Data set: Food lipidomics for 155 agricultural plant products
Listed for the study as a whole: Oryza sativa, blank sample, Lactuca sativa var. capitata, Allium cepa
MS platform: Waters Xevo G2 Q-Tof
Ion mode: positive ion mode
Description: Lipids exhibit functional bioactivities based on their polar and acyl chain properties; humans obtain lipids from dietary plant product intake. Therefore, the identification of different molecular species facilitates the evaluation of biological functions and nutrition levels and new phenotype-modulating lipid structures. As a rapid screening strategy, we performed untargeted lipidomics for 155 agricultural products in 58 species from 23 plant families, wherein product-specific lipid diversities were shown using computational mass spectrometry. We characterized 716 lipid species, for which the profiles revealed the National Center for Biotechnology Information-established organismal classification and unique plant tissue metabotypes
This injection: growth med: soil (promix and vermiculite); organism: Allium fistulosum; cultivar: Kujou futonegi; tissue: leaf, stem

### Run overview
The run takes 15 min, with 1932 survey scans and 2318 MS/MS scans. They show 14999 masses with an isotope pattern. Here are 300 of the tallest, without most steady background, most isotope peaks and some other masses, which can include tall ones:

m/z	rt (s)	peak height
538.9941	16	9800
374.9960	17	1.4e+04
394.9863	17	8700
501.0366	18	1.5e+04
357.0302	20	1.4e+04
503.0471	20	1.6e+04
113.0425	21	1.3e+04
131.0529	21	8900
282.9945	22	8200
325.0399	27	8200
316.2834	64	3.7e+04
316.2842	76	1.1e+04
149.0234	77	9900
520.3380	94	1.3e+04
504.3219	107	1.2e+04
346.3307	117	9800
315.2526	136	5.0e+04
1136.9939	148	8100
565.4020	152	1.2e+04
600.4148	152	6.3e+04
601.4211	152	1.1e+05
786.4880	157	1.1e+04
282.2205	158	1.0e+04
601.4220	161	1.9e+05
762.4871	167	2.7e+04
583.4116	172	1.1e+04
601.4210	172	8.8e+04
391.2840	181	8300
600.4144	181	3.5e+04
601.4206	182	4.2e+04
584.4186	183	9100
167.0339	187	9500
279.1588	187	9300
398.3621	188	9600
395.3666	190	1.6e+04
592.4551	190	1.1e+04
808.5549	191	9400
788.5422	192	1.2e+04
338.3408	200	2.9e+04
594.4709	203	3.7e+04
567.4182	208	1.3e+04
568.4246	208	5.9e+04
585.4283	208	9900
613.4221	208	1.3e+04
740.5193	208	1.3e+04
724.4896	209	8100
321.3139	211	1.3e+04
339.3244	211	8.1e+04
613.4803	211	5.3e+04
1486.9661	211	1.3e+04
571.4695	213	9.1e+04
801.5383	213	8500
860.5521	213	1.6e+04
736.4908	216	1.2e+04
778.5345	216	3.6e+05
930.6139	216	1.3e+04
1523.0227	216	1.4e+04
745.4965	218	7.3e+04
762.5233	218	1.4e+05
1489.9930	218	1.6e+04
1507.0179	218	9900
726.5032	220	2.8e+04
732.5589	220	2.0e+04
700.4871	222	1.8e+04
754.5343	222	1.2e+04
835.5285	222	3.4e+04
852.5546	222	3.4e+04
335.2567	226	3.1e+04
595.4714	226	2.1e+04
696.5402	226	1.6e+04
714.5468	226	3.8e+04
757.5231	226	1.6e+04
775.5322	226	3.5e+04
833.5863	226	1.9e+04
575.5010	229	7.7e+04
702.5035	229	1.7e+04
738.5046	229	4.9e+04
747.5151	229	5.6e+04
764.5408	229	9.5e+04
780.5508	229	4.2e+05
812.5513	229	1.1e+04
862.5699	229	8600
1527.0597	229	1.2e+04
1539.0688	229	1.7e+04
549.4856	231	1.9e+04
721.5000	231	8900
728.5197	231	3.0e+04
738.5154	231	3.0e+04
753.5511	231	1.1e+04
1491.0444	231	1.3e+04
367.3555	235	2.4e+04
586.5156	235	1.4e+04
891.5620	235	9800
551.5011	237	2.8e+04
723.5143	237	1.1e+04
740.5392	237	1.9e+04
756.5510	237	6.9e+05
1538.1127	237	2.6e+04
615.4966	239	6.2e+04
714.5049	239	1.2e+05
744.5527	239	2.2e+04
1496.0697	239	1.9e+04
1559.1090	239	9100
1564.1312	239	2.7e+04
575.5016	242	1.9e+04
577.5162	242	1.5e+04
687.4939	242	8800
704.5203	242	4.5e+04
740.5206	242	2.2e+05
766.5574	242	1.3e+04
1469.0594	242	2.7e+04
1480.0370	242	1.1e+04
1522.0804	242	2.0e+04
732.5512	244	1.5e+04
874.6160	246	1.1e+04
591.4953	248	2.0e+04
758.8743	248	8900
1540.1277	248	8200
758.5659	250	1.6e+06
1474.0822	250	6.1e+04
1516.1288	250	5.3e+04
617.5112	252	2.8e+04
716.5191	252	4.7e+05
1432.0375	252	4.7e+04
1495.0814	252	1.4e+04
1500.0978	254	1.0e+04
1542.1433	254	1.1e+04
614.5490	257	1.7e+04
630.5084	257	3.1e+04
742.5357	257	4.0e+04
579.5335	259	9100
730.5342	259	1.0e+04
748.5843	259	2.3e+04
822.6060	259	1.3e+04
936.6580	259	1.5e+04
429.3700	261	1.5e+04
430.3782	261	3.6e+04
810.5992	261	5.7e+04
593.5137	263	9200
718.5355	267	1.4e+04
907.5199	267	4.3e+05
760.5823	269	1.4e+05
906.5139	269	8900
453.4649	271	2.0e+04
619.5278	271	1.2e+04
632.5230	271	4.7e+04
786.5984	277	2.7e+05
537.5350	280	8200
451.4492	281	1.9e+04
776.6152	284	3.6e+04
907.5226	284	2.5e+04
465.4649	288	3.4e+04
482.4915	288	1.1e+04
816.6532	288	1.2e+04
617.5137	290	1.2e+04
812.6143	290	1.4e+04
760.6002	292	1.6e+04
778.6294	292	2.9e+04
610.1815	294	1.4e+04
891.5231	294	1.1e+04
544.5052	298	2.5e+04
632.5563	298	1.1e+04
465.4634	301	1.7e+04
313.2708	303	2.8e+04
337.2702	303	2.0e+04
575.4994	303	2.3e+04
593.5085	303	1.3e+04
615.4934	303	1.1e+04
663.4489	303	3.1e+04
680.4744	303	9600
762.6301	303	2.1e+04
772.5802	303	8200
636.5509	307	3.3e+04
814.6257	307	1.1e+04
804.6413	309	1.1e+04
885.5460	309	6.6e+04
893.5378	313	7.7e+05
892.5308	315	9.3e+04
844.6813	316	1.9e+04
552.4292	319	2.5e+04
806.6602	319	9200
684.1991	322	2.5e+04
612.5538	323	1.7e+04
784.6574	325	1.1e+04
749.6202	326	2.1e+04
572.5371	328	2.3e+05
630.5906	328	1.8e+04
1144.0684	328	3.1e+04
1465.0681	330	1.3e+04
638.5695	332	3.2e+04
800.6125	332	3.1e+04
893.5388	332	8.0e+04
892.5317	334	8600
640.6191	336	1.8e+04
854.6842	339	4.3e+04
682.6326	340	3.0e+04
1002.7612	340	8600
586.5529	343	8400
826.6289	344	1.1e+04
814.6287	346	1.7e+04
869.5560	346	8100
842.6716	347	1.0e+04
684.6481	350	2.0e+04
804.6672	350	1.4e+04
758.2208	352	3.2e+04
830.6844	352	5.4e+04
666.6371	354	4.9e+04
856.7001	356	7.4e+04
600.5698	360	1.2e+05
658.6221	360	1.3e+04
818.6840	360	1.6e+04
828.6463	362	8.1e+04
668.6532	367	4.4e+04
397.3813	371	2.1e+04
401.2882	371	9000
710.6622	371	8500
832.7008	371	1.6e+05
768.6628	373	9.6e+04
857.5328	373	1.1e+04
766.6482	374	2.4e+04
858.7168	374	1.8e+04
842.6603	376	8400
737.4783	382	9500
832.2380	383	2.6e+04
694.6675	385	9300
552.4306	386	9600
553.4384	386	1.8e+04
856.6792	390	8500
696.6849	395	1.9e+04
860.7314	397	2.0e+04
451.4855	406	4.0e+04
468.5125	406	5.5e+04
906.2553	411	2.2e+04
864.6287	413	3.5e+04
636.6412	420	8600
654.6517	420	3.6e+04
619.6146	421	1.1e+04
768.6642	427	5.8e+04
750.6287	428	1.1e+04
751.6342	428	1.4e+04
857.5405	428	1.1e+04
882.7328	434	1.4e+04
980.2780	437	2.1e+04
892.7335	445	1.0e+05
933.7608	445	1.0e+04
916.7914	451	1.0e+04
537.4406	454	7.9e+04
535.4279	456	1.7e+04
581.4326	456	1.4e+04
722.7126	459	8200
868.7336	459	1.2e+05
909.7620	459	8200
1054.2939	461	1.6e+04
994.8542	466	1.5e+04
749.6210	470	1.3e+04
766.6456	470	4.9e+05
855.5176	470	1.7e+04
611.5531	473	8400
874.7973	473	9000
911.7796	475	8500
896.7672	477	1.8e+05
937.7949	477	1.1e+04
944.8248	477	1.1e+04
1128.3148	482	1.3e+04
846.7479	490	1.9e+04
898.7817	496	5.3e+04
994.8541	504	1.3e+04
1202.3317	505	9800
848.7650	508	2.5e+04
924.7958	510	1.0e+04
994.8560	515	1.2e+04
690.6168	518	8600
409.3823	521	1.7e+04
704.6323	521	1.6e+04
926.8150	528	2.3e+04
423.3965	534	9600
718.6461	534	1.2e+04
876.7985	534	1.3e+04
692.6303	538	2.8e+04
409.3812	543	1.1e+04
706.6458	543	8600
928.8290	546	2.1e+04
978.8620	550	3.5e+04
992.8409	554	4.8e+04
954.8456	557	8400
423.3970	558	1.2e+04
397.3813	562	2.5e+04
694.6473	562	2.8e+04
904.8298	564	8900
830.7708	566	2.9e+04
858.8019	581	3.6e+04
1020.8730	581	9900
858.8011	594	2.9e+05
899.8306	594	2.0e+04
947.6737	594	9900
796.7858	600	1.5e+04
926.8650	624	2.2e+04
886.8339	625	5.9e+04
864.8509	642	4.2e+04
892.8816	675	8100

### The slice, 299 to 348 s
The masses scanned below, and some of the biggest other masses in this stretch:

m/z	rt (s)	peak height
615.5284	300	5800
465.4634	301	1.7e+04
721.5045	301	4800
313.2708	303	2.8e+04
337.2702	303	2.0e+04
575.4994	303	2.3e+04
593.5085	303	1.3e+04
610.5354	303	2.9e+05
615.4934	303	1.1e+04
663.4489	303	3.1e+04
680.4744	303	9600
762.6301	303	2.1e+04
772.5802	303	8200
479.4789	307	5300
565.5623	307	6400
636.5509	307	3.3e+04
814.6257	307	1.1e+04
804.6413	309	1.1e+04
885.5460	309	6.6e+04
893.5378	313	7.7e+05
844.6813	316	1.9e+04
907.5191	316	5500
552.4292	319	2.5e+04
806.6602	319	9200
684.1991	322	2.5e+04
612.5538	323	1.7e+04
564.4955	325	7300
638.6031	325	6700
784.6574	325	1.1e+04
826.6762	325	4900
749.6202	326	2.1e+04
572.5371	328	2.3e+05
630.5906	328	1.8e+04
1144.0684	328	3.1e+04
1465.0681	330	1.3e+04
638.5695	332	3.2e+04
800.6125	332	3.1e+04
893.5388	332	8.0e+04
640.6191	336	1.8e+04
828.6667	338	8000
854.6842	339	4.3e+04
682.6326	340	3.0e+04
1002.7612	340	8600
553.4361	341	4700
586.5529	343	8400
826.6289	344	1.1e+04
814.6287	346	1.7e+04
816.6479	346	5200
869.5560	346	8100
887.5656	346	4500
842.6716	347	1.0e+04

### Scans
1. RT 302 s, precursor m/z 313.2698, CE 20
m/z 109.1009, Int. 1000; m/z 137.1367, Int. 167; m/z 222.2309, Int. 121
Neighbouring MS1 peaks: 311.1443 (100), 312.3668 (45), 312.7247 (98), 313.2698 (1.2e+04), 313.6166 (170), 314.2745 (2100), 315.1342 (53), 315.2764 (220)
Tentative composition C19H37O3+. This scan alone may not settle the call.
Assigned peaks:
  109.1009 C8H13+

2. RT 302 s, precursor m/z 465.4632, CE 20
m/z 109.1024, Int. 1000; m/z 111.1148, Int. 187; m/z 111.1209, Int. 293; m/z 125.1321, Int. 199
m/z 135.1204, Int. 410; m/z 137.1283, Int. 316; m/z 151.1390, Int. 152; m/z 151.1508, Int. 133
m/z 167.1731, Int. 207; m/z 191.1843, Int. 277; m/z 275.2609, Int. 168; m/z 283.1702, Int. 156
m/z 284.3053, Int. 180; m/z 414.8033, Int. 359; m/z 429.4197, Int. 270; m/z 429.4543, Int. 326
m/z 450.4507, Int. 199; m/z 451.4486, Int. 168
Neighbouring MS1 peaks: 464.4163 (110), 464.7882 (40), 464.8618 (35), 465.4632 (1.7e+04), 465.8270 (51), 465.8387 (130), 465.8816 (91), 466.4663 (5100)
Tentative composition C31H61O2+. Much of the strong signal is not assigned to this ion.

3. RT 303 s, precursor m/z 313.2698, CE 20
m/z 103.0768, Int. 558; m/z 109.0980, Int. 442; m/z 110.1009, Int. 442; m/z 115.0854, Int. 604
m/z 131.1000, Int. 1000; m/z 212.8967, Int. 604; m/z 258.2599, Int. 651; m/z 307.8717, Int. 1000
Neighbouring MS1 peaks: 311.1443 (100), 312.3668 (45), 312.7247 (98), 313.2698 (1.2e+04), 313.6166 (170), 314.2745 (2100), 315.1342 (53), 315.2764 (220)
Tentative composition C19H37O3+. This scan alone may not settle the call. Much of the strong signal is not assigned to this ion.

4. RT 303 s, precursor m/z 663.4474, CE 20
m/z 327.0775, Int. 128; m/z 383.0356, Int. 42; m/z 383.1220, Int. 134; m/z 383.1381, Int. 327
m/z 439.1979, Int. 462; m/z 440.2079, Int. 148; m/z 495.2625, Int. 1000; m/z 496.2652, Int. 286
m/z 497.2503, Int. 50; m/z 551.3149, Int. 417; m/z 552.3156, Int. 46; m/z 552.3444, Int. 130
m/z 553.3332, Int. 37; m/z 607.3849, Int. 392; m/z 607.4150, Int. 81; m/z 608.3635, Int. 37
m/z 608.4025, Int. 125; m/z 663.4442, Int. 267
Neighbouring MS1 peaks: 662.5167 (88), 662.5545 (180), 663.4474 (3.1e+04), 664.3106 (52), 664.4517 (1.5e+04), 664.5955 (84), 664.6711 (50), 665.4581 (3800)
Ion formula C42H64O4P+; adduct and structure open. This scan alone may not settle the call.

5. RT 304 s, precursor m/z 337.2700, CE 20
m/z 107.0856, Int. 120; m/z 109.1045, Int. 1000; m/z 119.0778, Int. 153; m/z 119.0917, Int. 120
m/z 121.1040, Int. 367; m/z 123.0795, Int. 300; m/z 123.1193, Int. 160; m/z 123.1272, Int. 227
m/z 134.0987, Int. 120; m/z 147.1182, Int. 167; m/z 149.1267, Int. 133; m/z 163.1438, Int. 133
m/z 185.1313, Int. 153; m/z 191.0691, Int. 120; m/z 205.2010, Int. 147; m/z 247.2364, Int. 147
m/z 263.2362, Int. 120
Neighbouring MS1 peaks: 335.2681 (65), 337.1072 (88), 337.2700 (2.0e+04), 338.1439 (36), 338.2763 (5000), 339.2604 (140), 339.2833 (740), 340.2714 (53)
Ion formula C21H37O3+; adduct and structure open. May be an in-source fragment. Much of the strong signal is not assigned to this ion.

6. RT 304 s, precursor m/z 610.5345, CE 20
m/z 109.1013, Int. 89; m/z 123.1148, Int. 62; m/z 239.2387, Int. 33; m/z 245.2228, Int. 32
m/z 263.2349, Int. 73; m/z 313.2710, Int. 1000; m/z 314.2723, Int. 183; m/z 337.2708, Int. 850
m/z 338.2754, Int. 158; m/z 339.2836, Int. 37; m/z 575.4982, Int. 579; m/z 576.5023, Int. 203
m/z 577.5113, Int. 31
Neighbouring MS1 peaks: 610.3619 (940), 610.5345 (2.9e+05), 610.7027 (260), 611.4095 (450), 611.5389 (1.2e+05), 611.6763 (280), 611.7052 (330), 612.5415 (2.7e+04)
Ion formula C37H72NO5+; adduct and structure open. This scan alone may not settle the call.

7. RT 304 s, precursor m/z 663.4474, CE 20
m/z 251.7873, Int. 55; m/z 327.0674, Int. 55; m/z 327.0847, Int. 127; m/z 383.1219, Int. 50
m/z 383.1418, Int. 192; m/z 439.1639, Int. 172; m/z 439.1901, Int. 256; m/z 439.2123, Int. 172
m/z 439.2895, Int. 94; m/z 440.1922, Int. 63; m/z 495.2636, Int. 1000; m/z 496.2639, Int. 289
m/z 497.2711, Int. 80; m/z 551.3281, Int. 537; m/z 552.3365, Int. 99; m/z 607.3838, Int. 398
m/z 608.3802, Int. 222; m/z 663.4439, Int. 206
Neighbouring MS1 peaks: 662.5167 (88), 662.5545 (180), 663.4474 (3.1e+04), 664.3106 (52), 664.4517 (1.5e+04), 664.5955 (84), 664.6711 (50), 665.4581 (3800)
Ion formula C42H64O4P+; adduct and structure open. This scan alone may not settle the call.
Assigned peaks:
  551.3281 C34H48O4P+
  495.2636 C30H40O4P+
  383.1418 C22H24O4P+
Chance of each structure for C42H63O4P [M+H]+:
  0.16 Tris(2,4-di-tert-butylphenyl)phosphate, CC(C)(C)c1ccc(OP(=O)(Oc2ccc(C(C)(C)C)cc2C(C)(C)C)Oc2ccc(C(C)(C)C)cc2C(C)(C)C)c(C(C)(C)C)c1
  0.84 other

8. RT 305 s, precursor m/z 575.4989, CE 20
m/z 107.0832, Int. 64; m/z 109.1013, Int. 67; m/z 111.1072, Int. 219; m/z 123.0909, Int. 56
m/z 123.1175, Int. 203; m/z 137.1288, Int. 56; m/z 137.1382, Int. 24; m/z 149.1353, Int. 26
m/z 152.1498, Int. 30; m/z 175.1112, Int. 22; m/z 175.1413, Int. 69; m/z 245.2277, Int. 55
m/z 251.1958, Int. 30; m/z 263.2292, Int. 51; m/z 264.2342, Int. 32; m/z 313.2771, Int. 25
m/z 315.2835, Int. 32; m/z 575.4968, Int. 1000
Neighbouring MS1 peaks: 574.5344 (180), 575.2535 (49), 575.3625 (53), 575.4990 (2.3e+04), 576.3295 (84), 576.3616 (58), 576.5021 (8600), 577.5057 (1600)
Low-mass fragments fit 123.1175 C9H15+, 109.1013 C8H13+. No confident formula. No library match.

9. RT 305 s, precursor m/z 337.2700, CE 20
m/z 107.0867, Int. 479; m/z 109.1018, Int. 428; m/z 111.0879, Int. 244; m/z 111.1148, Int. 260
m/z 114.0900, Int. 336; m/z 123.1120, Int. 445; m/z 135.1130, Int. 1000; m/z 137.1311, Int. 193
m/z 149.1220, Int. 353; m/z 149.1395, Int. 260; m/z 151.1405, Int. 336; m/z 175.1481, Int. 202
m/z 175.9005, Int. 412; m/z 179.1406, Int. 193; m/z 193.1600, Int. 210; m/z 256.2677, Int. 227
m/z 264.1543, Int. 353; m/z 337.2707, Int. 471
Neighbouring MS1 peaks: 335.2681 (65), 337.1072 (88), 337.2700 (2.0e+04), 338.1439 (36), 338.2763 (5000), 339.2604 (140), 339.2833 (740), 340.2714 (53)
Ion formula C21H37O3+; adduct and structure open. May be an in-source fragment. Much of the strong signal is not assigned to this ion.

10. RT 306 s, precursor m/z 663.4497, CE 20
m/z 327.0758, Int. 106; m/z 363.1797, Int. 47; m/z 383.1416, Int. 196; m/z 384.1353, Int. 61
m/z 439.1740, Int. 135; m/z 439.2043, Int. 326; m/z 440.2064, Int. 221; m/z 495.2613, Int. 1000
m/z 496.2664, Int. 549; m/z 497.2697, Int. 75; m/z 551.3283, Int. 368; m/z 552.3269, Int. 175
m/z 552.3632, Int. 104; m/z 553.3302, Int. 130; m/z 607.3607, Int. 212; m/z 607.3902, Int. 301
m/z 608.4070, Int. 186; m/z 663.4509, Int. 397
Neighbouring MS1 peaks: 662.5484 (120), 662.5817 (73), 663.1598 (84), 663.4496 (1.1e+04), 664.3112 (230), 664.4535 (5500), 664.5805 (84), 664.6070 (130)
Ion formula C42H64O4P+; adduct and structure open. This scan alone may not settle the call.

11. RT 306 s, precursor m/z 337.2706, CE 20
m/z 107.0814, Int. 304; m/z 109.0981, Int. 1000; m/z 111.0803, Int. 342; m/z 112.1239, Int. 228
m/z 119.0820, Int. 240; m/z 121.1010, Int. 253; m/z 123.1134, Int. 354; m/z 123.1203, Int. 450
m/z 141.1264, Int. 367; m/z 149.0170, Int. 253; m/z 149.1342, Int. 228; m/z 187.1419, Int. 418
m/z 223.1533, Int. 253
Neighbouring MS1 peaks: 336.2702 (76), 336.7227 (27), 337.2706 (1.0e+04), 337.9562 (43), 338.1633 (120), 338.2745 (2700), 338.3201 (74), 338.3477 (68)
Ion formula C21H37O3+; adduct and structure open. May be an in-source fragment. Much of the strong signal is not assigned to this ion.

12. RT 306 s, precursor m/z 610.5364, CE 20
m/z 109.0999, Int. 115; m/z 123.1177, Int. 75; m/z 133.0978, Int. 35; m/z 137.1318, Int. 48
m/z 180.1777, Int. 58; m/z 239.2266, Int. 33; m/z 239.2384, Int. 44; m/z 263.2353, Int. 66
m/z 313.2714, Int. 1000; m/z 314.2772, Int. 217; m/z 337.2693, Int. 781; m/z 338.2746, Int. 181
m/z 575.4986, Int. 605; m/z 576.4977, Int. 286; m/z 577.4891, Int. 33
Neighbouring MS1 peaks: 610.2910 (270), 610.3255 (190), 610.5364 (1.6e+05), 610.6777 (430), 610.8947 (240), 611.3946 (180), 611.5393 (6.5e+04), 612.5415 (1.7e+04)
Ion formula C37H72NO5+; adduct and structure open. This scan alone may not settle the call.

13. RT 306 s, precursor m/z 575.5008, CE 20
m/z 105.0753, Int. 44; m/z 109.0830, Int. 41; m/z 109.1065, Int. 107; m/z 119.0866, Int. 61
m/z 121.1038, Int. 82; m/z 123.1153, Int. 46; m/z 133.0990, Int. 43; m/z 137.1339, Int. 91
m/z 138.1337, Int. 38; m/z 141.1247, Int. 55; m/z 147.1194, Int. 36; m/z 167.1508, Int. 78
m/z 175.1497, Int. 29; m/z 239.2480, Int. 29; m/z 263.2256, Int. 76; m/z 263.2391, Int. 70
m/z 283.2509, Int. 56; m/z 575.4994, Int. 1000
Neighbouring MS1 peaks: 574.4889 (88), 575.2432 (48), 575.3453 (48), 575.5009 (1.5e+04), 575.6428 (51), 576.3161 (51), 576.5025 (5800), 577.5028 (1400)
Tentative composition C37H67O4+.

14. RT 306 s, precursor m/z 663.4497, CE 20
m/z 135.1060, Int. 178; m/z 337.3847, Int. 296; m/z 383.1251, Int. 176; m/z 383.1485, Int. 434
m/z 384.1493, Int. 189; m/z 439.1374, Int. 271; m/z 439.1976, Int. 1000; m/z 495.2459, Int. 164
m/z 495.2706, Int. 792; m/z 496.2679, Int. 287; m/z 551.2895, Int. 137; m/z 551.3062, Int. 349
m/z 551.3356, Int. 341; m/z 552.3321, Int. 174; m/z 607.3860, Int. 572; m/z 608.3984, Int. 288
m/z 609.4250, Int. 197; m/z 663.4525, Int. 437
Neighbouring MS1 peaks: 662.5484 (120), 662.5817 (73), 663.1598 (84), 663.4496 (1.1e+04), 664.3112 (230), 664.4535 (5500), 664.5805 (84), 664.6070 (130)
Likely formula C42H63O4P ([M+H]+, ion C42H64O4P+). Much of the strong signal is not assigned to this ion.

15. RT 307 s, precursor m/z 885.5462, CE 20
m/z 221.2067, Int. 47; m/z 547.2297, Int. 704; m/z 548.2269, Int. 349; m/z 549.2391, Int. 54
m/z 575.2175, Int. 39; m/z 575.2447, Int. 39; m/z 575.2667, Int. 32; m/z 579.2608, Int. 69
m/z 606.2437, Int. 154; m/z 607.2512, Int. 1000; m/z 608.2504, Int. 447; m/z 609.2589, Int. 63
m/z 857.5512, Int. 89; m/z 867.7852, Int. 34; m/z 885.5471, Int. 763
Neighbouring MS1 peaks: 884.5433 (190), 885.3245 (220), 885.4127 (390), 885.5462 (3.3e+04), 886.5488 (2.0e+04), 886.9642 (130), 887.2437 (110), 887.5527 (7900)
Likely formula C55H72N4O6 ([M+H]+, ion C55H73N4O6+). Likely class: Tetrapyrroles and derivatives.
Assigned peaks:
  885.5471 C55H73N4O6+ (precursor)
  607.2512 C35H35N4O6+
  606.2437 C35H34N4O6+•
  579.2608 C34H35N4O5+
  549.2391 C34H33N2O5+
  548.2269 C34H32N2O5+•

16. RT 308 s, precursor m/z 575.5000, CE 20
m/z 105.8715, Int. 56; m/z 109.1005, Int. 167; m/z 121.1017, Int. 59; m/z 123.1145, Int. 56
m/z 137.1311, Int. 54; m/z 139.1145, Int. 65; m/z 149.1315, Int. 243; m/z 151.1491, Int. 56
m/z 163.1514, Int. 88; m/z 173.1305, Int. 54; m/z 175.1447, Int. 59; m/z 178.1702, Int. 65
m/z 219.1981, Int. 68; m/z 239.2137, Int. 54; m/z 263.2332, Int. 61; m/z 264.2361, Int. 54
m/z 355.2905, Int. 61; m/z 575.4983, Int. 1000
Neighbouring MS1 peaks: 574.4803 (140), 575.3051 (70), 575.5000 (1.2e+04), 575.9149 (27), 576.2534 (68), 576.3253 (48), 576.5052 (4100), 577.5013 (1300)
Low-mass fragments fit 151.1491 C11H19+. No confident formula. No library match.

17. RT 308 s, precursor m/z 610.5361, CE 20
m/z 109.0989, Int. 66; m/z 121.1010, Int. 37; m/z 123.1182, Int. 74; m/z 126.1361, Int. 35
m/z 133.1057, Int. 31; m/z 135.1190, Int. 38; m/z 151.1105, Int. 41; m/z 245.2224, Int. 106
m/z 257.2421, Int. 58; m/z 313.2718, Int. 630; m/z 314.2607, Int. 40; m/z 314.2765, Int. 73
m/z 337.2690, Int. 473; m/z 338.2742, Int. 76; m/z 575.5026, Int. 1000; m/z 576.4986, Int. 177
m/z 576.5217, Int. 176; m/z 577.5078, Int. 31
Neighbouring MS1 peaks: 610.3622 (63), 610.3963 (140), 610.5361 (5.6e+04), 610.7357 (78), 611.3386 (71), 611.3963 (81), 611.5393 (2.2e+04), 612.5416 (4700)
Likely formula C37H68O5 ([M+NH4]+, ion C37H72NO5+). Likely class: Glycerolipids. This scan alone may not settle the call.
Assigned peaks:
  576.4986 C36H66NO4+
  575.5026 C37H67O4+ (loss of H2O + NH3)
  313.2718 C19H37O3+

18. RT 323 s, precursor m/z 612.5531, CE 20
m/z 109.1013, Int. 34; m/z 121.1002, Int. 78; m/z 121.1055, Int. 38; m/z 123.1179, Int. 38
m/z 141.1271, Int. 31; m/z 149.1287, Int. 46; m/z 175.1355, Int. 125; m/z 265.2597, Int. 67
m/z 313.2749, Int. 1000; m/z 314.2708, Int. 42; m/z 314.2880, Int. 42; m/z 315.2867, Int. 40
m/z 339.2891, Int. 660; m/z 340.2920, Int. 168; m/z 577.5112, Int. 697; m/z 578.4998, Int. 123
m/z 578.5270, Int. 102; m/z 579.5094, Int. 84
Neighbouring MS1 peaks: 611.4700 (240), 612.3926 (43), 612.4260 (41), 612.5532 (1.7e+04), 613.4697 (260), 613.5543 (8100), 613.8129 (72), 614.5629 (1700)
Likely formula C37H70O5 ([M+NH4]+, ion C37H74NO5+). Likely class: Glycerolipids.
Assigned peaks:
  339.2891 C21H39O3+
  314.2708 C18H36NO3+
  313.2749 C19H37O3+
  175.1355 C12H17N+•

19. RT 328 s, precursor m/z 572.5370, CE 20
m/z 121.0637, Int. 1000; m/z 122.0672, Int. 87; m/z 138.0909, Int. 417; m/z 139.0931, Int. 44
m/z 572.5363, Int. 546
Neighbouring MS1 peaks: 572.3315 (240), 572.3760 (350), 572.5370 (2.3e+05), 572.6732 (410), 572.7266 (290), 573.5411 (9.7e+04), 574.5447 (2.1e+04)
Putatively N-[2-(4-hydroxyphenyl)ethyl]triacontanamide (C38H69NO2, [M+H]+): CCCCCCCCCCCCCCCCCCCCCCCCCCCCCC(=O)NCCc1ccc(O)cc1 Chain, branch and double-bond positions are not determined.
Assigned peaks:
  572.5363 C38H70NO2+ (precursor)
  138.0909 C8H12NO+
  121.0637 C8H9O+

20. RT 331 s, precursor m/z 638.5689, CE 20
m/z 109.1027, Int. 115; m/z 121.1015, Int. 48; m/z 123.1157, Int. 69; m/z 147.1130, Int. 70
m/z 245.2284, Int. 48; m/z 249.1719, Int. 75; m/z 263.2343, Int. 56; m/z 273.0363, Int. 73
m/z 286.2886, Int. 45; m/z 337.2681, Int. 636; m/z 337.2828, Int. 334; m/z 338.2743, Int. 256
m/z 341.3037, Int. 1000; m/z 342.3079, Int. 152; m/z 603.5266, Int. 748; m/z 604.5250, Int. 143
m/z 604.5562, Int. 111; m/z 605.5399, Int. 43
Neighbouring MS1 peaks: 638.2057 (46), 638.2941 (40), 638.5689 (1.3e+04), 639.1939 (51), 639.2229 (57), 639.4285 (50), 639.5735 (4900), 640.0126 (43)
Tentative composition C39H76NO5+.

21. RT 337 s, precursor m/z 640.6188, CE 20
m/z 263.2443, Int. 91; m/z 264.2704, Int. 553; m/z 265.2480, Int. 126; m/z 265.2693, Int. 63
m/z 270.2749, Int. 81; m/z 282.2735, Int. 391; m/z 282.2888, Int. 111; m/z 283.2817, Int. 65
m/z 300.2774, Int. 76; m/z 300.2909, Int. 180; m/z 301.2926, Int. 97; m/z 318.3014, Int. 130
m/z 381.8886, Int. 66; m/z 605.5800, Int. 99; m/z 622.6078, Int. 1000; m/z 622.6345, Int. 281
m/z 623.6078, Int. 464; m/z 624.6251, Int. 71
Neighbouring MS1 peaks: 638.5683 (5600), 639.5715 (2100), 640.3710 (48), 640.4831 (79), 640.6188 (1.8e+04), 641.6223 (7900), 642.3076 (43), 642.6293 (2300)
Ion formula C40H82NO4+; adduct and structure open. This scan alone may not settle the call.

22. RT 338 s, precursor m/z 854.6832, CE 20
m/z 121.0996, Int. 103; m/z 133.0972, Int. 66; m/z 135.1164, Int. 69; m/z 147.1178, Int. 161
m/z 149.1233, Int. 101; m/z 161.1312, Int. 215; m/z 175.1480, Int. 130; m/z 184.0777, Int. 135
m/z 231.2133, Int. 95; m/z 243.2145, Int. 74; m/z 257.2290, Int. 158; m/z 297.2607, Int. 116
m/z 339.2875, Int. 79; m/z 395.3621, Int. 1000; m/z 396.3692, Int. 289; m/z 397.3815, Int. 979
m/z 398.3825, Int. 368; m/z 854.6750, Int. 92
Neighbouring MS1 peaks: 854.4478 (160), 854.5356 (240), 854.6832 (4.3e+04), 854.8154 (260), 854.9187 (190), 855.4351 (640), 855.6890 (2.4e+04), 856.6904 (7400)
Tentative composition C53H92NO7+. This scan alone may not settle the call. Much of the strong signal is not assigned to this ion.

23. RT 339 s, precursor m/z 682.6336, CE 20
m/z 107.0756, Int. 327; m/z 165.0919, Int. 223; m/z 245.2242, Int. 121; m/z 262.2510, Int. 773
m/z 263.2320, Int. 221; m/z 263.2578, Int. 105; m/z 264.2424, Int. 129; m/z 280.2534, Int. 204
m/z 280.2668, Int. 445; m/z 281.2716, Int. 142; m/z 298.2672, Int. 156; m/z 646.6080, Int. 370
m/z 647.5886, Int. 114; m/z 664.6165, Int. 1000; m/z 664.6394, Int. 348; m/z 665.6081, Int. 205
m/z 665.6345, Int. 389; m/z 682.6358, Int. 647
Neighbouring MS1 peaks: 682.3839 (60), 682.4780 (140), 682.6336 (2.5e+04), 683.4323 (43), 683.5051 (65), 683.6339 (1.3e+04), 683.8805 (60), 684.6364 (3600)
Tentative composition C42H84NO5+.

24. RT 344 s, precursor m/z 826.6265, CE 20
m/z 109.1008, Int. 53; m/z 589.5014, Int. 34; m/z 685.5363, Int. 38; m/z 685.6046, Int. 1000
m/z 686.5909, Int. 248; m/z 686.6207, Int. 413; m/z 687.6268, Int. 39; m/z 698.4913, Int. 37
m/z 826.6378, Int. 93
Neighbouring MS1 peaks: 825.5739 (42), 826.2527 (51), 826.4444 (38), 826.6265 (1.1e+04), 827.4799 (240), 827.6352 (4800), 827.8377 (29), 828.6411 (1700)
Likely formula C47H88NO8P ([M+H]+, ion C47H89NO8P+). Likely class: Glycerophospholipids.
Assigned peaks:
  826.6378 C47H89NO8P+ (precursor)
  686.6207 C41H85NO4P+
  109.1008 C8H13+

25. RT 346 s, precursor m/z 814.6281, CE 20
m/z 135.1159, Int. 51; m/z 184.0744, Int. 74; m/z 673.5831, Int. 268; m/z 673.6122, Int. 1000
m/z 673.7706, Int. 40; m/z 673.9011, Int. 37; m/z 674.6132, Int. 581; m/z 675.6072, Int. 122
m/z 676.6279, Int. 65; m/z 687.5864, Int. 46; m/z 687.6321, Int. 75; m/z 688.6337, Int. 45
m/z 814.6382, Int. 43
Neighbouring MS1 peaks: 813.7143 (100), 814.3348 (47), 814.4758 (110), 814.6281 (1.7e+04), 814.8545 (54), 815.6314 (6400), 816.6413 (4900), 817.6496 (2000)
Ion formula C46H89NO8P+; adduct and structure open.
Assigned peaks:
  814.6382 C46H89NO8P+ (precursor)
  687.6321 C45H83O4+
  687.5864 C44H80O3P+
  675.6072 C40H84O5P+
  673.6122 C44H81O4+

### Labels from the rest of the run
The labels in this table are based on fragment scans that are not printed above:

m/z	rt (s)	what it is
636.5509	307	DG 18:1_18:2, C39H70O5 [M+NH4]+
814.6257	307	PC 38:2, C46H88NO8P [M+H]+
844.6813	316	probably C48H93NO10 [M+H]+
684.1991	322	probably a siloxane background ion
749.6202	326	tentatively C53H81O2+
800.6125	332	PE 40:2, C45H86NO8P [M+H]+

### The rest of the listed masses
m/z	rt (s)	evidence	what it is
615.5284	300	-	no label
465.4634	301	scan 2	tentatively C31H61O2+ (the spectrum may be mixed)
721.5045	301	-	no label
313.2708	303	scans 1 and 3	tentatively C19H37O3+
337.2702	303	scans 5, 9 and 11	probably C21H37O3+ (the spectrum may be mixed)
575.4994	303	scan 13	tentatively C37H67O4+
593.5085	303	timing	probably [M+H]+ of the molecule that gives 610.5354 (C37H68O5)
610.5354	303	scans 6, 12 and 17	probably C37H68O5 [M+NH4]+
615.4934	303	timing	probably [M+Na]+ of the molecule that gives 610.5354 (C37H68O5)
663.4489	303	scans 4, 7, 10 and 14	probably C42H63O4P [M+H]+ (the spectrum may be mixed)
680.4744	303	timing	probably [M+NH4]+ of the molecule that gives 663.4489 (C42H63O4P)
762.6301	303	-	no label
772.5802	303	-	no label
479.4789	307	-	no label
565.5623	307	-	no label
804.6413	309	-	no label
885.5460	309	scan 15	probably C55H72N4O6 [M+H]+
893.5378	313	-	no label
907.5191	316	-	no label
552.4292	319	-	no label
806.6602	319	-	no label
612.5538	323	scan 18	probably C37H70O5 [M+NH4]+
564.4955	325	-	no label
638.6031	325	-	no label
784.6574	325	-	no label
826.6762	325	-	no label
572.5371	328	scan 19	putatively N-[2-(4-hydroxyphenyl)ethyl]triacontanamide or an isomer, C38H69NO2 [M+H]+
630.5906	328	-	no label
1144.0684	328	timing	probably [2M+H]+ of the molecule that gives 572.5371 (putatively N-[2-(4-hydroxyphenyl)ethyl]triacontanamide or an isomer)
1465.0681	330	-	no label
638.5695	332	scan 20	tentatively C39H76NO5+
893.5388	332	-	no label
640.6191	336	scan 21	probably C40H82NO4+
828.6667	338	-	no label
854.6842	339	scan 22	tentatively C53H92NO7+ (the spectrum may be mixed)
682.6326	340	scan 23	tentatively C42H84NO5+
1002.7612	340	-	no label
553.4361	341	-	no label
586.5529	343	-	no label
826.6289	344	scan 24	probably C47H88NO8P [M+H]+
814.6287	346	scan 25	C46H89NO8P+
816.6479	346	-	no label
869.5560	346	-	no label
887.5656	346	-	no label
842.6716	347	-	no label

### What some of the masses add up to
- At 303 s, 3 masses probably come from one molecule, C37H68O5: 610.5354 [M+NH4]+, 593.5085 [M+H]+ and 615.4934 [M+Na]+.
- At 303 s, 2 masses probably come from one molecule, C42H63O4P: 663.4489 [M+H]+ and 680.4744 [M+NH4]+.
- At 328 s, 2 masses probably come from one molecule, putatively N-[2-(4-hydroxyphenyl)ethyl]triacontanamide or an isomer (C38H69NO2): 572.5371 [M+H]+ and 1144.0684 [2M+H]+.